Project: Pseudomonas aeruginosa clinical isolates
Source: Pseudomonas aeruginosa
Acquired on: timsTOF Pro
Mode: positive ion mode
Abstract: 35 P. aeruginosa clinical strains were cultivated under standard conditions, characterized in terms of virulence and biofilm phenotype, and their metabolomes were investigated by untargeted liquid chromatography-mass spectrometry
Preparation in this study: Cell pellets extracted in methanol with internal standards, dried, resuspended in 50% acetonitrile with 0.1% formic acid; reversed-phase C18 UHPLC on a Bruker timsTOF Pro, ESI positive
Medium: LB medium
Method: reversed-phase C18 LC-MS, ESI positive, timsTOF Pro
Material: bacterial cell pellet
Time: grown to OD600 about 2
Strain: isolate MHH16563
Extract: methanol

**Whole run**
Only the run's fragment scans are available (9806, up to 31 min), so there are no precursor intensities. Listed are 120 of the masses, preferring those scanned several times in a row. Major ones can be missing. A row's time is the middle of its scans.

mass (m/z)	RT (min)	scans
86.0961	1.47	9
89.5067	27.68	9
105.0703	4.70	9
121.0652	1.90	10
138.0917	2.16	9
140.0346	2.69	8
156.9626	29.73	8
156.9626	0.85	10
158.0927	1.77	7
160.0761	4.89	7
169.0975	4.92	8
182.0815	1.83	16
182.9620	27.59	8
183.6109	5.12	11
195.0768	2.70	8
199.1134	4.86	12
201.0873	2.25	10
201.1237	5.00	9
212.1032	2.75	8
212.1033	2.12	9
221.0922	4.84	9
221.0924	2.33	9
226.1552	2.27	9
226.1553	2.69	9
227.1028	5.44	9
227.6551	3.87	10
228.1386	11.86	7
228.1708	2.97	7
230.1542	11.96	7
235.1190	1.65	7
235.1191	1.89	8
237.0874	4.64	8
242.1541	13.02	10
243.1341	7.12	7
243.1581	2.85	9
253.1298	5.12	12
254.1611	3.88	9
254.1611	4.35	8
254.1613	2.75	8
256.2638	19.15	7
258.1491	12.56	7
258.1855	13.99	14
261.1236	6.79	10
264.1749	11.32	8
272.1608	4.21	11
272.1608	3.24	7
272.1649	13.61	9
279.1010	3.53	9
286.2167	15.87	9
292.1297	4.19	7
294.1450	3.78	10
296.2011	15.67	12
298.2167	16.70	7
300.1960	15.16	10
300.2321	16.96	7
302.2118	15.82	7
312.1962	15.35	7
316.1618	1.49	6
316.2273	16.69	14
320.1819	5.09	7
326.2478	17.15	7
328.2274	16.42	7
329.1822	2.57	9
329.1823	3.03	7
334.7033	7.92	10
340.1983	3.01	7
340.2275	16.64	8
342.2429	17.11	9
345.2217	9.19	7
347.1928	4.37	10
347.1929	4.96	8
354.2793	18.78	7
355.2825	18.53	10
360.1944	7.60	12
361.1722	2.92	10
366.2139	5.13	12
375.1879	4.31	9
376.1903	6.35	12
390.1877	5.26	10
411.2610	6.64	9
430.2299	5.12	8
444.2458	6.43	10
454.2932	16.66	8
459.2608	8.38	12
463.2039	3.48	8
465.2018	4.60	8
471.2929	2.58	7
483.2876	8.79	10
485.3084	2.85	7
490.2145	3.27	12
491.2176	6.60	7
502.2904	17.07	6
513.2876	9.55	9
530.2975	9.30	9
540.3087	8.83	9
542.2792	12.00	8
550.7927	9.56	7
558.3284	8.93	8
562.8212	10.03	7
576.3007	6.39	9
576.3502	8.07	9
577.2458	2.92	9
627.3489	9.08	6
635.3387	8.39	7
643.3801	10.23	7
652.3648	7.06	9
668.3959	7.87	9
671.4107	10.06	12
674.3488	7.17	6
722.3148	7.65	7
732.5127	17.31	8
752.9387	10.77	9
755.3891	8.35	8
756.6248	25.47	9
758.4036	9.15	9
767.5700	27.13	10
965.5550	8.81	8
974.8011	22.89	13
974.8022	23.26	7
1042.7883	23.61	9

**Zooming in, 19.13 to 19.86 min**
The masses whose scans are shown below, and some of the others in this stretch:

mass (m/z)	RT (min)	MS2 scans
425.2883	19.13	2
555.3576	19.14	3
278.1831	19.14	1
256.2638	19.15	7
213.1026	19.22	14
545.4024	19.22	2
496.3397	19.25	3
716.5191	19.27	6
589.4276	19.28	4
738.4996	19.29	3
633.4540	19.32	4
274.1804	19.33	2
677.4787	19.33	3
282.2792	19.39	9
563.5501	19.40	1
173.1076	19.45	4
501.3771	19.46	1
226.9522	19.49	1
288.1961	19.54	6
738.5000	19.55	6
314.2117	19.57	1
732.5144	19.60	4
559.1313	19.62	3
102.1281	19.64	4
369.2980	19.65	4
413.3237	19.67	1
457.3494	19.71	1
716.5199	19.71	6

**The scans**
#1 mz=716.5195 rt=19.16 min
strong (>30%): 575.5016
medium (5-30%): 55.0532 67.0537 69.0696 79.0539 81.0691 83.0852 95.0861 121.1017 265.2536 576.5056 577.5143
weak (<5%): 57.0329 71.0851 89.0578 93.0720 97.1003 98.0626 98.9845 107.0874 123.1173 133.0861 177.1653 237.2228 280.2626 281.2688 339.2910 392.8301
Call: PE 34:2, C39H74NO8P, [M+H]+; phosphatidylethanolamine by its class-specific fragments.
Assigned peaks:
  67.0537 = C5H7+
  69.0696 = C5H9+
  79.0539 = C6H7+
  81.0691 = C6H9+
  83.0852 = C6H11+
  95.0861 = C7H11+
  121.1017 = C9H13+
  265.2536 = C18H33O+
  339.2910 = C21H39O3+

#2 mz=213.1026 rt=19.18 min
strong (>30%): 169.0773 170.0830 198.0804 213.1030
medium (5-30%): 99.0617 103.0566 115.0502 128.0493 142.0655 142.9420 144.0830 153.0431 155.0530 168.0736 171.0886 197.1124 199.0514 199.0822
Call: Ion formula C13H13N2O+; adduct and structure open. A better scan would help confirm this.

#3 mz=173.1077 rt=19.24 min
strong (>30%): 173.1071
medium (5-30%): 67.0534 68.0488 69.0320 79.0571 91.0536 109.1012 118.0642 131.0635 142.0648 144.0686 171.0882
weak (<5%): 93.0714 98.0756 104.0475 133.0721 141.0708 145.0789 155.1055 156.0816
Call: Ion formula C11H13N2+; adduct and structure open.

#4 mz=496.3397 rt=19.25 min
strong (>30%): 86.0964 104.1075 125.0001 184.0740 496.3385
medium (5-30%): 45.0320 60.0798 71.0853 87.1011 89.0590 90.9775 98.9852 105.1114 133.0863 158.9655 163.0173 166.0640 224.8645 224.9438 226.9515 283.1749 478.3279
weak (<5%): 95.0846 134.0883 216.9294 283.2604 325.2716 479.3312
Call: Fragments are those of a lysophosphatidylcholine. Mass fits LPC 16:0, C24H50NO7P, as [M+H]+. Branching and the place of the chain on the backbone are not determined.
Assigned peaks:
  71.0853 = C5H11+
  86.0964 = C5H12N+
  98.9852 = H4O4P+
  104.1075 = C5H14NO+
  125.0001 = C2H6O4P+
  166.0640 = C5H13NO3P+
  184.0740 = C5H15NO4P+
  496.3385 = precursor

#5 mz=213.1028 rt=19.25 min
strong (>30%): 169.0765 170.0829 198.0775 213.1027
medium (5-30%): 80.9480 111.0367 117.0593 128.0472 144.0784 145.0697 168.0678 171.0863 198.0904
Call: Ion formula C13H13N2O+; adduct and structure open. A better scan would help confirm this.

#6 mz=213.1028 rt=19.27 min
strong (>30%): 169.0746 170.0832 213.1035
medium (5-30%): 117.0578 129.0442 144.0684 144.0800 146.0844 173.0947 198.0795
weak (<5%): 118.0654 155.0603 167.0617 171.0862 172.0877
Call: Tentatively Harmine, COc1ccc2c(c1)[nH]c1c(C)nccc12 (C13H12N2O, [M+H]+). A better scan would help confirm this. Estimated probability 0.63.
Structure candidates for C13H12N2O [M+H]+, most likely first:
  Harmine, COc1ccc2c(c1)[nH]c1c(C)nccc12, p=0.63
  4-Methoxy-1-methyl-9h-pyrido[3,4-b]indole, COc1cnc(C)c2[nH]c3ccccc3c12, p=0.11
  6-Methoxyharman, COc1ccc2[nH]c3c(C)nccc3c2c1, p=0.07
  none of these, p=0.19
Assigned peaks:
  117.0578 = C8H7N+•
  118.0654 = C8H8N+ (C5H5NO lost)
  129.0442 = C8H5N2+ (C5H8O lost)
  144.0684 = C9H8N2+•
  146.0844 = C9H10N2+•
  155.0603 = C10H7N2+ (C3H6O lost)
  170.0832 = C11H10N2+•
  198.0795 = C12H10N2O+•
  213.1035 = precursor

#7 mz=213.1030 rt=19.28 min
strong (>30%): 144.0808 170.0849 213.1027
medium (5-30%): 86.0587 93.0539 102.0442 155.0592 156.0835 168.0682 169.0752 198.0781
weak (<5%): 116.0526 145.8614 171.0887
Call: C13H13N2O+; most likely C13H12N2O as [M+H]+. No structure assigned. A better scan would help confirm this. Estimated probability 0.85.
Structure candidates for C13H12N2O [M+H]+, most likely first:
  Harmine, COc1ccc2c(c1)[nH]c1c(C)nccc12, p=0.39
  6-Methoxyharman, COc1ccc2[nH]c3c(C)nccc3c2c1, p=0.13
  none of these, p=0.48
Assigned peaks:
  144.0808 = C10H10N+ (C3H3NO lost)
  168.0682 = C11H8N2+•
  170.0849 = C11H10N2+•
  198.0781 = C12H10N2O+•
  213.1027 = precursor

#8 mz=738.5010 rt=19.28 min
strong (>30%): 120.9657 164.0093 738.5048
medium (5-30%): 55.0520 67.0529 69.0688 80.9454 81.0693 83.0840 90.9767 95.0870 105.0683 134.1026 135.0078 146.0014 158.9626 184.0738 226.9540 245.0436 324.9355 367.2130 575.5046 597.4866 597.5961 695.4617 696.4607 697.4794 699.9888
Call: Appears at about the same time as scan 1, and together they fit one molecule, C39H74NO8P, as [M+H]+ there and [M+Na]+ here. From this scan alone: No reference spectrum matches. No formula scored well.

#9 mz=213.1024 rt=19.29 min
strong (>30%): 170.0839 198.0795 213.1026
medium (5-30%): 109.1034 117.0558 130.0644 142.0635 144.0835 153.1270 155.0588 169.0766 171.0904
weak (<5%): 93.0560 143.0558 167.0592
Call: C13H13N2O+; most likely C13H12N2O as [M+H]+. No structure assigned. A better scan would help confirm this. Estimated probability 0.85.
Structure candidates for C13H12N2O [M+H]+, most likely first:
  Harmine, COc1ccc2c(c1)[nH]c1c(C)nccc12, p=0.39
  6-Methoxyharman, COc1ccc2[nH]c3c(C)nccc3c2c1, p=0.12
  COc1ccc2nc3c(C)[nH]ccc-3c2c1 (in silico), p=0.03
  none of these, p=0.46
Assigned peaks:
  130.0644 = C9H8N+ (C4H5NO lost)
  169.0766 = C11H9N2+ (C2H4O lost)
  170.0839 = C11H10N2+•
  198.0795 = C12H10N2O+•
  213.1026 = precursor

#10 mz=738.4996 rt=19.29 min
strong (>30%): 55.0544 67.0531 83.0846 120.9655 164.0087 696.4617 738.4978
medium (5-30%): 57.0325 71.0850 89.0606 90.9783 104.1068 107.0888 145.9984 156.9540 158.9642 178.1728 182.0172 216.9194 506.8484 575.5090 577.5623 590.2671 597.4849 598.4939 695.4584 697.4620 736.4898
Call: Elutes with scan 1, and together they fit one molecule, C39H74NO8P, as [M+H]+ there and [M+Na]+ here. Without that clue: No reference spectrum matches. No formula scored well. Small ions: 104.1068 C5H14NO+, 55.0544 C4H7+.

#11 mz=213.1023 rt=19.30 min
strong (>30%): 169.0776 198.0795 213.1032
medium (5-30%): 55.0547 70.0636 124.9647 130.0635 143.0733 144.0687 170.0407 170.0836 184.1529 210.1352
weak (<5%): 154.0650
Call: C13H13N2O+; most likely C13H12N2O as [M+H]+. No structure assigned. Estimated probability 0.91.
Structure candidates for C13H12N2O [M+H]+, most likely first:
  Harmine, COc1ccc2c(c1)[nH]c1c(C)nccc12, p=0.43
  6-Methoxyharman, COc1ccc2[nH]c3c(C)nccc3c2c1, p=0.13
  COc1ccc2nc3c(C)[nH]ccc-3c2c1 (in silico), p=0.03
  none of these, p=0.41
Assigned peaks:
  55.0547 = C4H7+
  143.0733 = C10H9N+•
  144.0687 = C9H8N2+•
  154.0650 = C11H8N+ (C2H5NO lost)
  170.0836 = C11H10N2+•
  198.0795 = C12H10N2O+•
  213.1032 = precursor

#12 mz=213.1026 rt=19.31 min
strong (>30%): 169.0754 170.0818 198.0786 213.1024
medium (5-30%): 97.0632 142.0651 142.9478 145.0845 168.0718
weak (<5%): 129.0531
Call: Tentatively Harmine, COc1ccc2c(c1)[nH]c1c(C)nccc12 (C13H12N2O, [M+H]+). A better scan would help confirm this. Estimated probability 0.63.
Structure candidates for C13H12N2O [M+H]+, most likely first:
  Harmine, COc1ccc2c(c1)[nH]c1c(C)nccc12, p=0.63
  4-Methoxy-1-methyl-9h-pyrido[3,4-b]indole, COc1cnc(C)c2[nH]c3ccccc3c12, p=0.11
  6-Methoxyharman, COc1ccc2[nH]c3c(C)nccc3c2c1, p=0.07
  none of these, p=0.19
Assigned peaks:
  142.0651 = C10H8N+ (C3H5NO lost)
  169.0754 = C11H9N2+ (C2H4O lost)
  198.0786 = C12H10N2O+•
  213.1024 = precursor

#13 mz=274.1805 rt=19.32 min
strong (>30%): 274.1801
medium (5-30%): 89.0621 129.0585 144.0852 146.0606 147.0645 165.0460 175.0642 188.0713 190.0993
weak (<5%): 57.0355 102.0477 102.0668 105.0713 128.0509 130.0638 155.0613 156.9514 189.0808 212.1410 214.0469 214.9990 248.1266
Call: C17H24NO2+; most likely C17H23NO2 as [M+H]+. No structure assigned.

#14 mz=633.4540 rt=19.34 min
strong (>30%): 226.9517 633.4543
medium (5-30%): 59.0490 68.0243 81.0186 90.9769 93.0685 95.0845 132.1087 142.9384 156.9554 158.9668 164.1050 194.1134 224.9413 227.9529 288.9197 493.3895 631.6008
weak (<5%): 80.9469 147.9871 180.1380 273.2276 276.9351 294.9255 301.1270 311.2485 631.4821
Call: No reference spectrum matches. No formula scored well. Small ions: 68.0243 C2H2N3+, 59.0490 C3H7O+.

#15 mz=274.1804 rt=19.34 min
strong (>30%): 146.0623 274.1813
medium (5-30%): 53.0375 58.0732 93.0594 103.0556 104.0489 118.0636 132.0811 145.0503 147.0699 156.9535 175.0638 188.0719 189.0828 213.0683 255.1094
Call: C17H24NO2+; most likely C17H23NO2 as [M+H]+. No structure assigned.

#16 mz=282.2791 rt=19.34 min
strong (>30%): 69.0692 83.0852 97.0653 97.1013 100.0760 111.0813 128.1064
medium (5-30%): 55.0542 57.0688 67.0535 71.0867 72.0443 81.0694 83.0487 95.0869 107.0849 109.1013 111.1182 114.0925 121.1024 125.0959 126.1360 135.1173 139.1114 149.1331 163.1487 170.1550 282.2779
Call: C18H36NO+; most likely C18H35NO as [M+H]+. No structure assigned. Estimated probability 0.71. Likely class: Fatty Acyls.
Assigned peaks:
  55.0542 = C4H7+
  67.0535 = C5H7+
  69.0692 = C5H9+
  72.0443 = C3H6NO+
  81.0694 = C6H9+
  83.0487 = C5H7O+
  83.0852 = C6H11+
  97.0653 = C6H9O+
  97.1013 = C7H13+
  100.0760 = C5H10NO+
  107.0849 = C8H11+
  109.1013 = C8H13+
  111.0813 = C7H11O+
  114.0925 = C6H12NO+
  125.0959 = C8H13O+
  128.1064 = C7H14NO+
  135.1173 = C10H15+
  139.1114 = C9H15O+
  149.1331 = C11H17+
  170.1550 = C10H20NO+
  282.2779 = precursor

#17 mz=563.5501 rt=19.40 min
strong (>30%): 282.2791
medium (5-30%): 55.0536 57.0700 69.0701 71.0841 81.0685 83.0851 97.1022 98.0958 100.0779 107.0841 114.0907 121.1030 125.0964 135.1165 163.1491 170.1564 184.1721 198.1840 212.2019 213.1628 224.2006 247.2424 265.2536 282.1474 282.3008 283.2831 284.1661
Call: Elutes with scan 16, and the two masses fit one molecule, C18H35NO, as [M+H]+ there and [2M+H]+ here. Without that clue: Possibly a dimer of the ion at 282.2791. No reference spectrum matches. Candidate ion formulas, none certain: C36H71N2O2+ 0.18. Small ions: 135.1165 C10H15+, 125.0964 C8H13O+, 83.0851 C6H11+, 69.0701 C5H9+, 57.0700 C4H9+.

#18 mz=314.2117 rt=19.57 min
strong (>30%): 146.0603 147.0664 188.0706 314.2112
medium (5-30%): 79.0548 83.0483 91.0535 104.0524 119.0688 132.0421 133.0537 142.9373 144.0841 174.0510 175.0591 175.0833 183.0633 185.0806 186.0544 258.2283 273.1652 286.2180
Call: Ion formula probably C20H28NO2+.

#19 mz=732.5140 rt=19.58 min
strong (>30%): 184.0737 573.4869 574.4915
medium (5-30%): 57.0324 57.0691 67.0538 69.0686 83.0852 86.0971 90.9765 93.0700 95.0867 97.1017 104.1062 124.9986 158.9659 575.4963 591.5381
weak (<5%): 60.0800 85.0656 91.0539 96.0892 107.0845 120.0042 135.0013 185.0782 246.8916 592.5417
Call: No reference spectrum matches. No formula scored well. Small ions: 97.1017 C7H13+, 93.0700 C7H9+, 86.0971 C5H12N+, 83.0852 C6H11+, 67.0538 C5H7+.

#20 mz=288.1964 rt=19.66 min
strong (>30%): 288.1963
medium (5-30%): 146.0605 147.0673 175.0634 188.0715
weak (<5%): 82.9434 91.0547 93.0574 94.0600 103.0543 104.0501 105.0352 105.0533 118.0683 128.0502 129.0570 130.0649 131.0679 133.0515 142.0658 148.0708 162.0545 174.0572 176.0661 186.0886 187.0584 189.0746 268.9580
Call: Ion formula C18H26NO2+; adduct and structure open. Estimated probability 1.00.
Assigned peaks:
  91.0547 = C7H7+
  93.0574 = C6H7N+•
  103.0543 = C8H7+
  104.0501 = C7H6N+
  128.0502 = C9H6N+
  130.0649 = C9H8N+
  142.0658 = C10H8N+
  146.0605 = C9H8NO+
  147.0673 = C9H9NO+•
  162.0545 = C9H8NO2+
  175.0634 = C10H9NO2+•
  188.0715 = C11H10NO2+
  288.1963 = precursor

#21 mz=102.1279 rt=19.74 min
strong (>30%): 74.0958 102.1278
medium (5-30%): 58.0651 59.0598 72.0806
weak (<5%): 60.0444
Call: C6H16N+; most likely C6H15N as [M+H]+. No structure assigned. Estimated probability 0.99.
Structure candidates for C6H15N [M+H]+, most likely first:
  Triethylamine, CCN(CC)CC, p=0.40
  hexylamine, CCCCCCN, p=0.03
  none of these, p=0.57
Assigned peaks:
  58.0651 = C3H8N+ (C3H8 lost)
  72.0806 = C4H10N+ (C2H6 lost)
  74.0958 = C4H12N+ (C2H4 lost)
  102.1278 = precursor

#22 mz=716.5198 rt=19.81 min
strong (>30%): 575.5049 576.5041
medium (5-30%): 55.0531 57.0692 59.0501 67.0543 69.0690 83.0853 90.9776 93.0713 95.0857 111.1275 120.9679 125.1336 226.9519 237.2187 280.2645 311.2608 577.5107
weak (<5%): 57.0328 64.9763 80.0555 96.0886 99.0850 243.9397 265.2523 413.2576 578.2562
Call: Fragments are those of a phosphatidylethanolamine. Mass fits PE 34:2, C39H74NO8P, as [M+H]+.
Assigned peaks:
  57.0328 = C3H5O+
  57.0692 = C4H9+
  59.0501 = C3H7O+
  67.0543 = C5H7+
  83.0853 = C6H11+
  95.0857 = C7H11+
  120.9679 = C2H2O4P+
  125.1336 = C9H17+
  265.2523 = C18H33O+
  280.2645 = C18H34NO+
  575.5049 = C37H67O4+

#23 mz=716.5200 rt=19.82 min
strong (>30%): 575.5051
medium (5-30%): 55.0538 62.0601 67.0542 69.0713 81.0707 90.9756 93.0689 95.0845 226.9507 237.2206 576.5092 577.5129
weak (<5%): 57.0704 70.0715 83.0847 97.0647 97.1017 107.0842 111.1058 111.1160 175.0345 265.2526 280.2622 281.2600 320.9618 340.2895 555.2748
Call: Fragments are those of a phosphatidylethanolamine. Mass fits PE 34:2, C39H74NO8P, as [M+H]+.
Assigned peaks:
  55.0538 = C4H7+
  62.0601 = C2H8NO+
  67.0542 = C5H7+
  81.0707 = C6H9+
  83.0847 = C6H11+
  97.0647 = C6H9O+
  265.2526 = C18H33O+
  575.5051 = C37H67O4+

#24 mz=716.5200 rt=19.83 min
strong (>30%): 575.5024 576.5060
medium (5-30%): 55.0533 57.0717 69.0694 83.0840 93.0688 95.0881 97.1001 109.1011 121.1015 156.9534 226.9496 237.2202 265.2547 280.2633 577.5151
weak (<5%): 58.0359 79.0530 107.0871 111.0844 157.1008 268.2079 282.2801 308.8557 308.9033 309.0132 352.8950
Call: [M+H]+ of PE 34:2, C39H74NO8P (rule-based lipid annotation).
Assigned peaks:
  69.0694 = C5H9+
  109.1011 = C8H13+
  121.1015 = C9H13+
  156.9534 = CH2O7P+
  157.1008 = C12H13+
  280.2633 = C18H34NO+
  282.2801 = C18H36NO+
  575.5024 = C37H67O4+

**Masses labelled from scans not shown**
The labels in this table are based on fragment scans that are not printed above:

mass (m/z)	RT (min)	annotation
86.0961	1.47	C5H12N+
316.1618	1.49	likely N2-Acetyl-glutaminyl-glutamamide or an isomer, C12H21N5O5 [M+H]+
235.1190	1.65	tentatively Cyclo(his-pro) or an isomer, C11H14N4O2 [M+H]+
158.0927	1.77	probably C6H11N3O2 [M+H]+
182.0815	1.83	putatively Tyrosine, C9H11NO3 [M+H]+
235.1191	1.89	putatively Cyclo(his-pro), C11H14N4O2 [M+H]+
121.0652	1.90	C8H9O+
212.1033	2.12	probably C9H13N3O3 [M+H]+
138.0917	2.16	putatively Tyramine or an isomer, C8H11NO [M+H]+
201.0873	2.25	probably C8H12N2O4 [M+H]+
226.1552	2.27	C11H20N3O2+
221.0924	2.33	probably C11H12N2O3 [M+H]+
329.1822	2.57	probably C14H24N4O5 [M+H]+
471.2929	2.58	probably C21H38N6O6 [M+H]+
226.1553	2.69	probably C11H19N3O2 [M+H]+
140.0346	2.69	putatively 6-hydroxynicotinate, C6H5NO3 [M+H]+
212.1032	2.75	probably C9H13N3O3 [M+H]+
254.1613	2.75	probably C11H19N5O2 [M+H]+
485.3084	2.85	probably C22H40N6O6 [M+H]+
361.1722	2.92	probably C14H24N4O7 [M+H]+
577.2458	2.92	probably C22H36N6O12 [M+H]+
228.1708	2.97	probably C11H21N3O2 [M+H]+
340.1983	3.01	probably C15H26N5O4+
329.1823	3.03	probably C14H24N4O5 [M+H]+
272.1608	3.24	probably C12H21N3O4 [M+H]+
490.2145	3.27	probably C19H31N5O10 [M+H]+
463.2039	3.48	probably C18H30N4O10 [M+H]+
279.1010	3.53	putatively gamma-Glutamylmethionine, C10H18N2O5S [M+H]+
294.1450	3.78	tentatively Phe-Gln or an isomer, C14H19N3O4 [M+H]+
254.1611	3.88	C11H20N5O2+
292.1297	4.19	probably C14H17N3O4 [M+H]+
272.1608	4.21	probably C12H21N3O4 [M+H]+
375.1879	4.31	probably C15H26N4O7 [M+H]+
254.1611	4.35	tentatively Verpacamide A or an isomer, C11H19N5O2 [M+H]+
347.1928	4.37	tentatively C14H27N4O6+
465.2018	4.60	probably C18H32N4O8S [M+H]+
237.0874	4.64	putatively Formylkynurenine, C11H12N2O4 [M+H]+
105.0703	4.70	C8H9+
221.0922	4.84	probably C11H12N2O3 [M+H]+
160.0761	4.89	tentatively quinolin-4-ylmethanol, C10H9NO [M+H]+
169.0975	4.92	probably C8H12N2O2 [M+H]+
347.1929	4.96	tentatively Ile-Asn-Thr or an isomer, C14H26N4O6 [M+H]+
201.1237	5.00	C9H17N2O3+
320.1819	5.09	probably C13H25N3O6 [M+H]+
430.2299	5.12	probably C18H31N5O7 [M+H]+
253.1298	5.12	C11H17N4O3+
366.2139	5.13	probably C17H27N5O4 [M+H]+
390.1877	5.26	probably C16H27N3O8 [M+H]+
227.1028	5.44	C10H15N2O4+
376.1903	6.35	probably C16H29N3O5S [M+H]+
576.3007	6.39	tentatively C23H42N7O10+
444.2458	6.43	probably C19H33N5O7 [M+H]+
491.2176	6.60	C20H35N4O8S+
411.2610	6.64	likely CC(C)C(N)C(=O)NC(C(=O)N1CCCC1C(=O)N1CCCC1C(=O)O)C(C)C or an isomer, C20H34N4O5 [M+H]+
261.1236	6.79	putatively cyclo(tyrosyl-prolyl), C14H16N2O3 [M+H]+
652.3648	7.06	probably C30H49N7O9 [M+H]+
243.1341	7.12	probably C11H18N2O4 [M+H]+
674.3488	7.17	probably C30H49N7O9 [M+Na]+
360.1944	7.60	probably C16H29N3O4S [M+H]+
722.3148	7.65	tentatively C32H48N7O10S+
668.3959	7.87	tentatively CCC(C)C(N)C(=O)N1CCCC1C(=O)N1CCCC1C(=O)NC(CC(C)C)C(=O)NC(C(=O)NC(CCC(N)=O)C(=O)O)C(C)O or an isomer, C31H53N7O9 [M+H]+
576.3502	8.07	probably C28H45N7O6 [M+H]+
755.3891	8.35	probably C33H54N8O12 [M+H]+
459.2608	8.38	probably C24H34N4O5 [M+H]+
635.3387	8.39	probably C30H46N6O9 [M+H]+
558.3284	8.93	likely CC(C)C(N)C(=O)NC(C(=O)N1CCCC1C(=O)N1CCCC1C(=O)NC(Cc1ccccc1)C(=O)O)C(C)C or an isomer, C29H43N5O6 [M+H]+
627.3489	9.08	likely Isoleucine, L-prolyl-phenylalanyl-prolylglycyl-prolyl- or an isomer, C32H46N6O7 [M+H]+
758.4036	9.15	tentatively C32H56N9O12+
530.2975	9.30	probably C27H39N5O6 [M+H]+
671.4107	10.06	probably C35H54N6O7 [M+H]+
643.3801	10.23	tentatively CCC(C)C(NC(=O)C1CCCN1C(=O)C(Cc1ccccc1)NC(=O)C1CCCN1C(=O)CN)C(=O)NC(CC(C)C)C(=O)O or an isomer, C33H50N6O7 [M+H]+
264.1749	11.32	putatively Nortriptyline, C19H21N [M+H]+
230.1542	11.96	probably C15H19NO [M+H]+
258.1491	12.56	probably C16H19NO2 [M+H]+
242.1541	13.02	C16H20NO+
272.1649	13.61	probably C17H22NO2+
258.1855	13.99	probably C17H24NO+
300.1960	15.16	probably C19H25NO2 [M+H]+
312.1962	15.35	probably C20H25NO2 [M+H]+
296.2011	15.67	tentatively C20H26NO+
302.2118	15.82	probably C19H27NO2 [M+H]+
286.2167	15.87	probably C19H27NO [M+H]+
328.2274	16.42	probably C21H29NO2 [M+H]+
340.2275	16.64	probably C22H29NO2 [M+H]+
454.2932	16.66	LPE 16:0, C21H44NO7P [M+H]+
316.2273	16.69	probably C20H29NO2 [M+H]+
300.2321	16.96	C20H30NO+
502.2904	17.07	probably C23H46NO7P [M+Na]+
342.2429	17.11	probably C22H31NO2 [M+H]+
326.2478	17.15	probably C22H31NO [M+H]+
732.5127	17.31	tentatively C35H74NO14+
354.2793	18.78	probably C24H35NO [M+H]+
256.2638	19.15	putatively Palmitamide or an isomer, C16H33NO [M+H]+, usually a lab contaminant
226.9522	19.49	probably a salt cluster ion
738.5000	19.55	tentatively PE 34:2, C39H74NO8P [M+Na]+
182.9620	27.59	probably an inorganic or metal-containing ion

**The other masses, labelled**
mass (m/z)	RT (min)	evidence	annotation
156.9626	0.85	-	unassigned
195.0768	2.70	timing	probably [M+H-NH3]+ of the molecule that gives 212.1032 (C9H13N3O3)
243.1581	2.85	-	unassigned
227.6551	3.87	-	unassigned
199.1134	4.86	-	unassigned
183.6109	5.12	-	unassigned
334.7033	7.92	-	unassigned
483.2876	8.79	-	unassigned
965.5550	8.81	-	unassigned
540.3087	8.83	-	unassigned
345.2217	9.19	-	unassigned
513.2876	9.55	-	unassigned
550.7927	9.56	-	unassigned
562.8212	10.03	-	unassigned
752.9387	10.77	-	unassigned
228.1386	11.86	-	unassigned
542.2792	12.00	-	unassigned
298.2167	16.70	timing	probably [M+H-H2O]+ of the molecule that gives 316.2273 (C20H29NO2)
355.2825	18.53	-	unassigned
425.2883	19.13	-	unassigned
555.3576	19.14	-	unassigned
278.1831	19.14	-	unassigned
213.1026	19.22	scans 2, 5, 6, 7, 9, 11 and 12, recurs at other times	tentatively Harmine, C13H12N2O [M+H]+ (perhaps background, or a peak's tail)
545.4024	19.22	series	probably a PEG-type polymer or detergent, one of a series 44.026 Da apart in neutral mass
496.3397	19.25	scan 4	LPC 16:0, C24H50NO7P [M+H]+
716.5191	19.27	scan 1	PE 34:2, C39H74NO8P [M+H]+
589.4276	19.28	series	probably a PEG-type polymer or detergent, one of a series 44.026 Da apart in neutral mass
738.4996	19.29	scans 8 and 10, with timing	probably [M+Na]+ of the molecule that gives 716.5191 (PE 34:2)
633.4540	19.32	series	probably a PEG-type polymer or detergent, one of a series 44.026 Da apart in neutral mass
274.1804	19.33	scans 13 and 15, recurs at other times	probably C17H23NO2 [M+H]+ (perhaps background, or a peak's tail)
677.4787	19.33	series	probably a PEG-type polymer or detergent, one of a series 44.026 Da apart in neutral mass
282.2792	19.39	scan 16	probably C18H35NO [M+H]+
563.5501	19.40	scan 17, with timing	probably [2M+H]+ of the molecule that gives 282.2792 (C18H35NO)
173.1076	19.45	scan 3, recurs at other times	probably C11H13N2+ (perhaps background, or a peak's tail)
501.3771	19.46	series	probably a PEG-type polymer or detergent, one of a series 44.026 Da apart in neutral mass
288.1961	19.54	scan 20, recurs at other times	C18H26NO2+ (perhaps background, or a peak's tail)
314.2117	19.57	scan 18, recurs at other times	tentatively C20H28NO2+ (perhaps background, or a peak's tail)
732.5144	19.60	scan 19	unassigned
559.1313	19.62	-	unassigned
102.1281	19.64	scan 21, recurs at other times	probably C6H15N [M+H]+ (perhaps background, or a peak's tail)
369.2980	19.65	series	probably a PEG-type polymer or detergent, one of a series 44.026 Da apart in neutral mass
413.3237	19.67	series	probably a PEG-type polymer or detergent, one of a series 44.026 Da apart in neutral mass
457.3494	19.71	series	probably a PEG-type polymer or detergent, one of a series 44.026 Da apart in neutral mass
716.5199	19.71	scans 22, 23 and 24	PE 34:2, C39H74NO8P [M+H]+
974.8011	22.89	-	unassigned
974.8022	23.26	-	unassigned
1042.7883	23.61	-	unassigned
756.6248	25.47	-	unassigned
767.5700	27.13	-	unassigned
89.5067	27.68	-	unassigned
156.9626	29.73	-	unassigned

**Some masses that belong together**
- At 2.75 min, 2 masses probably come from one molecule, C9H13N3O3: 212.1032 [M+H]+ and 195.0768 [M+H-NH3]+.
- At 16.69 min, 2 masses probably come from one molecule, C20H29NO2: 316.2273 [M+H]+ and 298.2167 [M+H-H2O]+.
- At 19.27 min, 2 masses probably come from one molecule, PE 34:2 (C39H74NO8P): 716.5191 [M+H]+ and 738.4996 [M+Na]+.
- At 19.39 min, 2 masses probably come from one molecule, C18H35NO: 282.2792 [M+H]+ and 563.5501 [2M+H]+.